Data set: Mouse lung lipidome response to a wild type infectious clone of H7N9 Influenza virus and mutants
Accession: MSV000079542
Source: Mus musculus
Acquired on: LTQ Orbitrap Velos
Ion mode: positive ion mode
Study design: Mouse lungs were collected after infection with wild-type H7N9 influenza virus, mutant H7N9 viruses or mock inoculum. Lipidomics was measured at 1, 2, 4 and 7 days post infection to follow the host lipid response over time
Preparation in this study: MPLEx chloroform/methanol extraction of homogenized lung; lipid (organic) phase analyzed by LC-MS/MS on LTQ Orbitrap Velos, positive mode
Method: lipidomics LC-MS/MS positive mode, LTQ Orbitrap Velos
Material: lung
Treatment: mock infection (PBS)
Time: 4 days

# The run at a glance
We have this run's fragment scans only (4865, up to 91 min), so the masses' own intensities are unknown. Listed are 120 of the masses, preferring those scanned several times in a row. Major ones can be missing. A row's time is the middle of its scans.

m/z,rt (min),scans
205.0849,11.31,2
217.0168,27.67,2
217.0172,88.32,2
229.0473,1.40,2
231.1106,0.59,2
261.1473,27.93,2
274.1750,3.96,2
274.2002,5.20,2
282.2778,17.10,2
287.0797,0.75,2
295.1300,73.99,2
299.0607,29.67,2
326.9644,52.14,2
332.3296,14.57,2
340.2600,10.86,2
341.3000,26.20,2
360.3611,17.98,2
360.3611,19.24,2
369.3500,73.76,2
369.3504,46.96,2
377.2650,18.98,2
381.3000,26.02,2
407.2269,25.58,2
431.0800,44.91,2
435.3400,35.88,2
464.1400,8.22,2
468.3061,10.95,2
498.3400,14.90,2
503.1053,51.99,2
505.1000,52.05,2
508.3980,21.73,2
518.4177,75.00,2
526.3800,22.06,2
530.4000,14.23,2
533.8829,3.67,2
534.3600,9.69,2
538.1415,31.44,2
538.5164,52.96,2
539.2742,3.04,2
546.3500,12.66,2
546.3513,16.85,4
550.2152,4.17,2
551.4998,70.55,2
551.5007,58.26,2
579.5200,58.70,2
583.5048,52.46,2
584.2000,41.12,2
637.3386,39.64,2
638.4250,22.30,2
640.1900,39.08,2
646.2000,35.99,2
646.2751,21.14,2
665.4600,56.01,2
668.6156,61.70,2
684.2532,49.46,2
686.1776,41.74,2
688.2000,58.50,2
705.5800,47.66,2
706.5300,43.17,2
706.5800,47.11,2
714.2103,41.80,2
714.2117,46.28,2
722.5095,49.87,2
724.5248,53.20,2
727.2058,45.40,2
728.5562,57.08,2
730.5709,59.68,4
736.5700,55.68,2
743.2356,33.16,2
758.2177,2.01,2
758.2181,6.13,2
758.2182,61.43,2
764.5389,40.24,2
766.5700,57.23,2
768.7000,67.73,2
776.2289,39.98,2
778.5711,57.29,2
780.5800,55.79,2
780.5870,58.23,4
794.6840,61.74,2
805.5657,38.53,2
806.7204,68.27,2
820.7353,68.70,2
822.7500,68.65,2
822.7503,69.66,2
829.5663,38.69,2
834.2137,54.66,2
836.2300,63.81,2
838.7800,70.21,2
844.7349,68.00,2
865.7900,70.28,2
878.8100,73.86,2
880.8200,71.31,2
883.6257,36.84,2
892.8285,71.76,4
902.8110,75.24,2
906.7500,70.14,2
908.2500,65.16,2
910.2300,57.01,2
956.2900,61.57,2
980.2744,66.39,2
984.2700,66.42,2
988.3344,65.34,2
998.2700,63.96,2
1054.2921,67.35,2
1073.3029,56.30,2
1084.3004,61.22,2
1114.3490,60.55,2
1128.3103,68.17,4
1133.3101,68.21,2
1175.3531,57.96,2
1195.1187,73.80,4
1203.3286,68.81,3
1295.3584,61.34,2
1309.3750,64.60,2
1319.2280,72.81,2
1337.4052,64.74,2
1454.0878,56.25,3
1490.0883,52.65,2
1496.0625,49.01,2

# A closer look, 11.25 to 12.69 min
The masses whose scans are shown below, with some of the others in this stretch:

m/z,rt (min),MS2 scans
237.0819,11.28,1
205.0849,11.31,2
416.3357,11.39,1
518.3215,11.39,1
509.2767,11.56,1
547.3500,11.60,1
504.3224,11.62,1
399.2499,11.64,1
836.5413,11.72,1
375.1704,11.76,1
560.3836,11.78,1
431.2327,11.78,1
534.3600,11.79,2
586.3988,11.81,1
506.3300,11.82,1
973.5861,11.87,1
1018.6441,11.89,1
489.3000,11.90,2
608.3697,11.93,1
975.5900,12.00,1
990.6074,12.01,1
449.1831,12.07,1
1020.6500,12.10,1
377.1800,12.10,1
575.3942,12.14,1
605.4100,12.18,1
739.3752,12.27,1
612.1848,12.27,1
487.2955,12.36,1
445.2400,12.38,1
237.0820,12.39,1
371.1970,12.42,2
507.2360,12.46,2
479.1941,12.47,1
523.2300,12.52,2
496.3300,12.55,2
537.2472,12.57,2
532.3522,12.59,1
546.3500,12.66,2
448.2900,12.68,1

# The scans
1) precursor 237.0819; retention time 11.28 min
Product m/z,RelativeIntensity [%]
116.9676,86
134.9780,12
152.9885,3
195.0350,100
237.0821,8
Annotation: Reads as inorganic or metal-containing ion.

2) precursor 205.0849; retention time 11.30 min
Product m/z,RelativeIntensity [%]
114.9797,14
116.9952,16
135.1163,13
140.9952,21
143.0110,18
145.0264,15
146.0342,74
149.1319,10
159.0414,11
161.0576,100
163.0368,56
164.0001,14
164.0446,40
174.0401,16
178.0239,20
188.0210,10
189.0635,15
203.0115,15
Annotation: Unknown.

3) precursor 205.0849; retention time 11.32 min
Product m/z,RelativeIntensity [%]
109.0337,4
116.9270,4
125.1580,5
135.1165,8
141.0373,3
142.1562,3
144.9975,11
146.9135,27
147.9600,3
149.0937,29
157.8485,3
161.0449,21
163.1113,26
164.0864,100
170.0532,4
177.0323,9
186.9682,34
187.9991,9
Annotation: No confident match or formula.

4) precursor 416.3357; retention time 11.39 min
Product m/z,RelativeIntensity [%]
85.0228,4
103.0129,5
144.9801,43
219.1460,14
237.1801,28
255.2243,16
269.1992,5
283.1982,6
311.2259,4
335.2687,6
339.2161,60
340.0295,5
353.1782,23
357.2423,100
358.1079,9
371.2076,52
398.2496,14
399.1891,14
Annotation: Ion formula probably C23H46NO5+. A better scan would help confirm this. Some main peaks are unassigned, so the spectrum may be mixed.

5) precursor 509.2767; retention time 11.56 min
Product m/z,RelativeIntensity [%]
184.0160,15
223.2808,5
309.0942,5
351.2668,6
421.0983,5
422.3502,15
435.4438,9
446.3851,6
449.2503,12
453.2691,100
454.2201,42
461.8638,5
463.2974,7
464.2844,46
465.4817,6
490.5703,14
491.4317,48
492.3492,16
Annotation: Ion formula probably C29H43NaO4P+. Another ion of the same compound would help confirm this.

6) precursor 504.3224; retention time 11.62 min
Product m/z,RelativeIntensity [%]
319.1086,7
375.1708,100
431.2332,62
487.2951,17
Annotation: Ion formula probably C29H47NO4P+.
Chance of each structure for C29H43O4P [M+NH4]+:
CC(C)(C)c1cc2c(c(C(C)(C)C)c1)OP(=O)(O)Oc1c(cc(C(C)(C)C)cc1C(C)(C)C)C2 (0.39)
other (0.61)
Peak assignments:
487.2951 = C29H44O4P+ loss of NH3
431.2332 = C25H36O4P+ loss of C4H11N
375.1708 = C21H28O4P+
319.1086 = C17H20O4P+

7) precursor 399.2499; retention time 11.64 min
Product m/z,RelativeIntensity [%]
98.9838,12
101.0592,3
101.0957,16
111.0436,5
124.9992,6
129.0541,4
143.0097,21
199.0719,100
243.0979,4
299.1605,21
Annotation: C18H39O7P, [M+H]+: Tri(butoxyethyl)phosphate or an isomer (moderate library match). CCCCOCCOP(=O)(OCCOCCCC)OCCOCCCC. Class: Organic acids and derivatives > Organic phosphoric acids and derivatives.
Peak assignments:
299.1605 = C12H28O6P+
243.0979 = C8H20O6P+
199.0719 = C6H16O5P+
143.0097 = C2H8O5P+
124.9992 = C2H6O4P+
101.0957 = C6H13O+
98.9838 = H4O4P+

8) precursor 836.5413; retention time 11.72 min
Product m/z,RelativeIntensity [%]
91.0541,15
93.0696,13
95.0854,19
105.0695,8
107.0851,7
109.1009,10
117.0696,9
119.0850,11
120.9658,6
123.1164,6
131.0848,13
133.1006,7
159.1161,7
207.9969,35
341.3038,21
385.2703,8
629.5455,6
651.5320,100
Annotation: PS 40:6, C46H78NO10P, [M+H]+; phosphatidylserine by its class-specific fragments.
Peak assignments:
385.2703 = C18H42O6P+
341.3038 = C21H41O3+
159.1161 = C12H15+
133.1006 = C10H13+
131.0848 = C10H11+
123.1164 = C9H15+
119.0850 = C9H11+
117.0696 = C9H9+
109.1009 = C8H13+
107.0851 = C8H11+
105.0695 = C8H9+
95.0854 = C7H11+
93.0696 = C7H9+
91.0541 = C7H7+

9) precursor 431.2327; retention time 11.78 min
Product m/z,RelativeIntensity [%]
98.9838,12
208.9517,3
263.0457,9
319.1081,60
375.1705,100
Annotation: Neutral losses: C4H8 to 375.1705. Tentative formulas, best first: C25H36O4P+ 0.28.

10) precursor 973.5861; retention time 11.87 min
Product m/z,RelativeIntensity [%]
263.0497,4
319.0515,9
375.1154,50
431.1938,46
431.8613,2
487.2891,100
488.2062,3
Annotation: Ion formula probably C58H87O8P2+. A better scan would help confirm this.
Peak assignments:
431.1938 = C17H37O8P2+
319.0515 = C19H12O3P+

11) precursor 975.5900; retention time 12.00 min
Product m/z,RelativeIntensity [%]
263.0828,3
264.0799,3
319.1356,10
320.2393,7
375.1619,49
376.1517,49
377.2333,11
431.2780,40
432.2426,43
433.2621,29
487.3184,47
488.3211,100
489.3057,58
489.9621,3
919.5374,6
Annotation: Ion formula probably C58H87O8P2+. What was isolated is the M+2 isotope of that ion.

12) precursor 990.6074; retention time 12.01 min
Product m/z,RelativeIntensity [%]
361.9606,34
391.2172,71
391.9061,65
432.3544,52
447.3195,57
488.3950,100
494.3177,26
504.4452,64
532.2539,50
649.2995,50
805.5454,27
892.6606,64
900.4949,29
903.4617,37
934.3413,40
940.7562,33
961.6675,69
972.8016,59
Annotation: Ion formula probably C58H90NO8P2+. Another ion of the same compound would help confirm this.

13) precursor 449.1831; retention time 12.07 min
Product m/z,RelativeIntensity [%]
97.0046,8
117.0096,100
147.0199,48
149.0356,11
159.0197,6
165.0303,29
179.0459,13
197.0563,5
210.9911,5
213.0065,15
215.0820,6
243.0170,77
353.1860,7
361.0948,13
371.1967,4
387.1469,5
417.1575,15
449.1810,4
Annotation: Ion formula probably C20H35O7P2+.
Peak assignments:
449.1810 = C20H35O7P2+ precursor
417.1575 = C19H31O6P2+ loss of CH4O
387.1469 = C18H29O5P2+ loss of C2H6O2
361.0948 = C15H23O6P2+ loss of C5H12O
353.1860 = C19H30O4P+ loss of CH5O3P
243.0170 = C6H13O6P2+
215.0820 = C10H16O3P+
213.0065 = C5H11O5P2+
210.9911 = C5H9O5P2+
179.0459 = C6H12O4P+
165.0303 = C5H10O4P+
159.0197 = C6H8O3P+
149.0356 = C5H10O3P+
147.0199 = C5H8O3P+
97.0046 = CH6O3P+

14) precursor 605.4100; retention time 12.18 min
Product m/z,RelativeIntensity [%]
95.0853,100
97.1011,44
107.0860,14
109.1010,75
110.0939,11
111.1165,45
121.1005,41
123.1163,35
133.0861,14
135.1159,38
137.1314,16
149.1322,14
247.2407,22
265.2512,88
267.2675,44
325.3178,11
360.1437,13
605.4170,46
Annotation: By mass alone: 149.1322 C11H17+, 137.1314 C10H17+, 135.1159 C10H15+, 133.0861 C6H13O3+, 123.1163 C9H15+, 121.1005 C9H13+, 111.1165 C8H15+, 109.1010 C8H13+, 97.1011 C7H13+, 95.0853 C7H11+. Tentative formulas, best first: C32H58N2NaO7+ 0.16.

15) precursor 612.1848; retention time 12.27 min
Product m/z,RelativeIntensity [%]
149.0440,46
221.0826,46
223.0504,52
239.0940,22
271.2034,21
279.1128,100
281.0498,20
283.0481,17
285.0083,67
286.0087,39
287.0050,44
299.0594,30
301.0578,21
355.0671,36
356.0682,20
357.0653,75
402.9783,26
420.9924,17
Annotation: By mass alone: 149.0440 C5H9O5+.

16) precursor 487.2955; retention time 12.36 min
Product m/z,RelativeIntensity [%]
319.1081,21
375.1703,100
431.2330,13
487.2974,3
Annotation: Likely formula C29H43O4P ([M+H]+, ion C29H44O4P+). Class: Organic phosphoric acids and derivatives.
Chance of each structure for C29H43O4P [M+H]+:
CC(C)(C)c1cc2c(c(C(C)(C)C)c1)OP(=O)(O)Oc1c(cc(C(C)(C)C)cc1C(C)(C)C)C2 (0.45)
CC(C)(C)c1ccc2c(C(C)(C)C)c1Cc1c(C(C)(C)C)ccc(c1C(C)(C)C)OP(=O)(O)O2 (0.04)
COP1(=O)Oc2c(cc(C(C)(C)C)cc2C(C)(C)C)-c2cc(C(C)(C)C)cc(C(C)(C)C)c2O1 (0.04)
CC(C)(C)c1cc2c(c(C(C)(C)C)c1)Cc1c(cc(C(C)(C)C)cc1C(C)(C)C)OP(=O)(O)O2 (0.04)
other (0.43)
Peak assignments:
487.2974 = C29H44O4P+ precursor
431.2330 = C25H36O4P+ loss of C4H8
375.1703 = C21H28O4P+
319.1081 = C17H20O4P+

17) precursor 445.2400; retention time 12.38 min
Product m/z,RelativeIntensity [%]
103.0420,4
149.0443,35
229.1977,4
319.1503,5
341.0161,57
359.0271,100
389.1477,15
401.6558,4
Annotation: Reads as siloxane background ion.

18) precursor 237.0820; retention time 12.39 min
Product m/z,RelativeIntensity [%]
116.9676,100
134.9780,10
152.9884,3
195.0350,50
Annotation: Reads as inorganic or metal-containing ion.

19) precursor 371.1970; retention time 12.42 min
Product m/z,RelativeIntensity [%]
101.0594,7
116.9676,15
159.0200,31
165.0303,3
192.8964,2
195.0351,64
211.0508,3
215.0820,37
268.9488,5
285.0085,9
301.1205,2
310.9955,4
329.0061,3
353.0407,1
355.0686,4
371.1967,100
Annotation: By mass alone: 101.0594 C5H9O2+. Tentative formulas, best first: C19H32O5P+ 0.09.

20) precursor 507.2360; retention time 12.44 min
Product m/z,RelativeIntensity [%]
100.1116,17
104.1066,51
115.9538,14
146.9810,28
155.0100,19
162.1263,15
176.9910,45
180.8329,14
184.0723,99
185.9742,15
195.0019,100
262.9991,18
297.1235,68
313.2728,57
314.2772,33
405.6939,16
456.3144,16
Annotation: By mass alone: 104.1066 C5H14NO+, 100.1116 C6H14N+. Possible markers: 104.1066 (choline).

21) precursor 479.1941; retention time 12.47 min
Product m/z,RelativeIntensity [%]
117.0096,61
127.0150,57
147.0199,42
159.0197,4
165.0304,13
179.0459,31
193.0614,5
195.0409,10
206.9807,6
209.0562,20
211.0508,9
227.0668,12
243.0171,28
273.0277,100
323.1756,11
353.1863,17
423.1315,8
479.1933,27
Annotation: Likely formula C21H36O8P2 ([M+H]+, ion C21H37O8P2+).
Chance of each structure for C21H36O8P2 [M+H]+:
COP(=O)(OC)OCC1(CO)COP(Oc2ccc(C(C)(C)C)cc2C(C)(C)C)OC1 (in silico) (0.13)
other (0.87)
Peak assignments:
479.1933 = C21H37O8P2+ precursor
423.1315 = C17H29O8P2+ loss of C4H8
353.1863 = C19H30O4P+
323.1756 = C18H28O3P+
273.0277 = C7H15O7P2+
243.0171 = C6H13O6P2+
211.0508 = C10H12O3P+
209.0562 = C7H14O5P+
206.9807 = C2H9O7P2+
195.0409 = C6H12O5P+
193.0614 = C7H14O4P+
179.0459 = C6H12O4P+
165.0304 = C5H10O4P+
159.0197 = C6H8O3P+
147.0199 = C5H8O3P+
127.0150 = C2H8O4P+

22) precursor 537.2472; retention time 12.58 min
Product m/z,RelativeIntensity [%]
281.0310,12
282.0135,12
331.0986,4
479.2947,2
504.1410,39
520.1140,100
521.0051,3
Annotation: Reads as siloxane background ion. A better scan would help confirm this.

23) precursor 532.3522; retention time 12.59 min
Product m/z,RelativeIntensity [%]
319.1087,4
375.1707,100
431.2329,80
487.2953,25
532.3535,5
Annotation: Neutral losses: C2H7N to 487.2953. Tentative formulas, best first: C31H51NO4P+ 0.39.

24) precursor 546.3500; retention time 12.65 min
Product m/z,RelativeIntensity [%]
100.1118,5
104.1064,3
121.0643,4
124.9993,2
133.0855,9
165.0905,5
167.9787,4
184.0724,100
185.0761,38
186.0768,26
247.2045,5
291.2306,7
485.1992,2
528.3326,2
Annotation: LPC 20:3, C28H52NO7P, [M+H]+; lysophosphatidylcholine by its class-specific fragments.
Peak assignments:
291.2306 = C19H31O2+
247.2045 = C17H27O+
184.0724 = C5H15NO4P+
165.0905 = C10H13O2+
100.1118 = C6H14N+

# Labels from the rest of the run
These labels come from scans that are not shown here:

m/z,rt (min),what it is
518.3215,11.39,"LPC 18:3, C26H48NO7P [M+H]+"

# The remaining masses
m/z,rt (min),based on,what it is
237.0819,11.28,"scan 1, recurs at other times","probably an inorganic or metal-containing ion (perhaps background, or a peak's tail)"
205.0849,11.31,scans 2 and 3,not assigned
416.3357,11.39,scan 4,tentatively C23H46NO5+ (the spectrum may be mixed)
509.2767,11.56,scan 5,tentatively C29H43NaO4P+
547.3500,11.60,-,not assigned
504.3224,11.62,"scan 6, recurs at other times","tentatively C29H47NO4P+ (perhaps background, or a peak's tail)"
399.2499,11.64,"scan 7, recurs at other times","tentatively Tri(butoxyethyl)phosphate or an isomer, C18H39O7P [M+H]+, usually a lab contaminant (perhaps background, or a peak's tail)"
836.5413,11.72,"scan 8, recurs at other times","PS 40:6, C46H78NO10P [M+H]+ (perhaps background, or a peak's tail)"
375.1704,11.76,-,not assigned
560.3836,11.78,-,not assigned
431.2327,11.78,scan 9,not assigned
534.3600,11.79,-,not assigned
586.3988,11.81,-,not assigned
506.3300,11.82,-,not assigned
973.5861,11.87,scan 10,tentatively C58H87O8P2+
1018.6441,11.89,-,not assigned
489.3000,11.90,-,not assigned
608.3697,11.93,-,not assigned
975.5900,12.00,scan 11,perhaps an isotope peak of C58H87O8P2+
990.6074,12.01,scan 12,tentatively C58H90NO8P2+
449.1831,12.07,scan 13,tentatively C20H35O7P2+
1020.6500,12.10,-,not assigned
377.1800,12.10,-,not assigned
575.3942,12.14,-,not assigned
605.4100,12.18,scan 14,not assigned
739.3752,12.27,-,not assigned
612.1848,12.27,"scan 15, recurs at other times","not assigned (perhaps background, or a peak's tail)"
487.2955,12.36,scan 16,probably C29H43O4P [M+H]+
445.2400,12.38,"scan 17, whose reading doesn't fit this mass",not assigned
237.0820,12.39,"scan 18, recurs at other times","probably an inorganic or metal-containing ion (perhaps background, or a peak's tail)"
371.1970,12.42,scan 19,not assigned
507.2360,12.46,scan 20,not assigned
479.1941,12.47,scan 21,probably C21H36O8P2 [M+H]+
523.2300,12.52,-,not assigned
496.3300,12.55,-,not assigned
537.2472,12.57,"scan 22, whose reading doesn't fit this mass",not assigned
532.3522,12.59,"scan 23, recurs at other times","not assigned (perhaps background, or a peak's tail)"
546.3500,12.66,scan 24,"LPC 20:3, C28H52NO7P [M+H]+"
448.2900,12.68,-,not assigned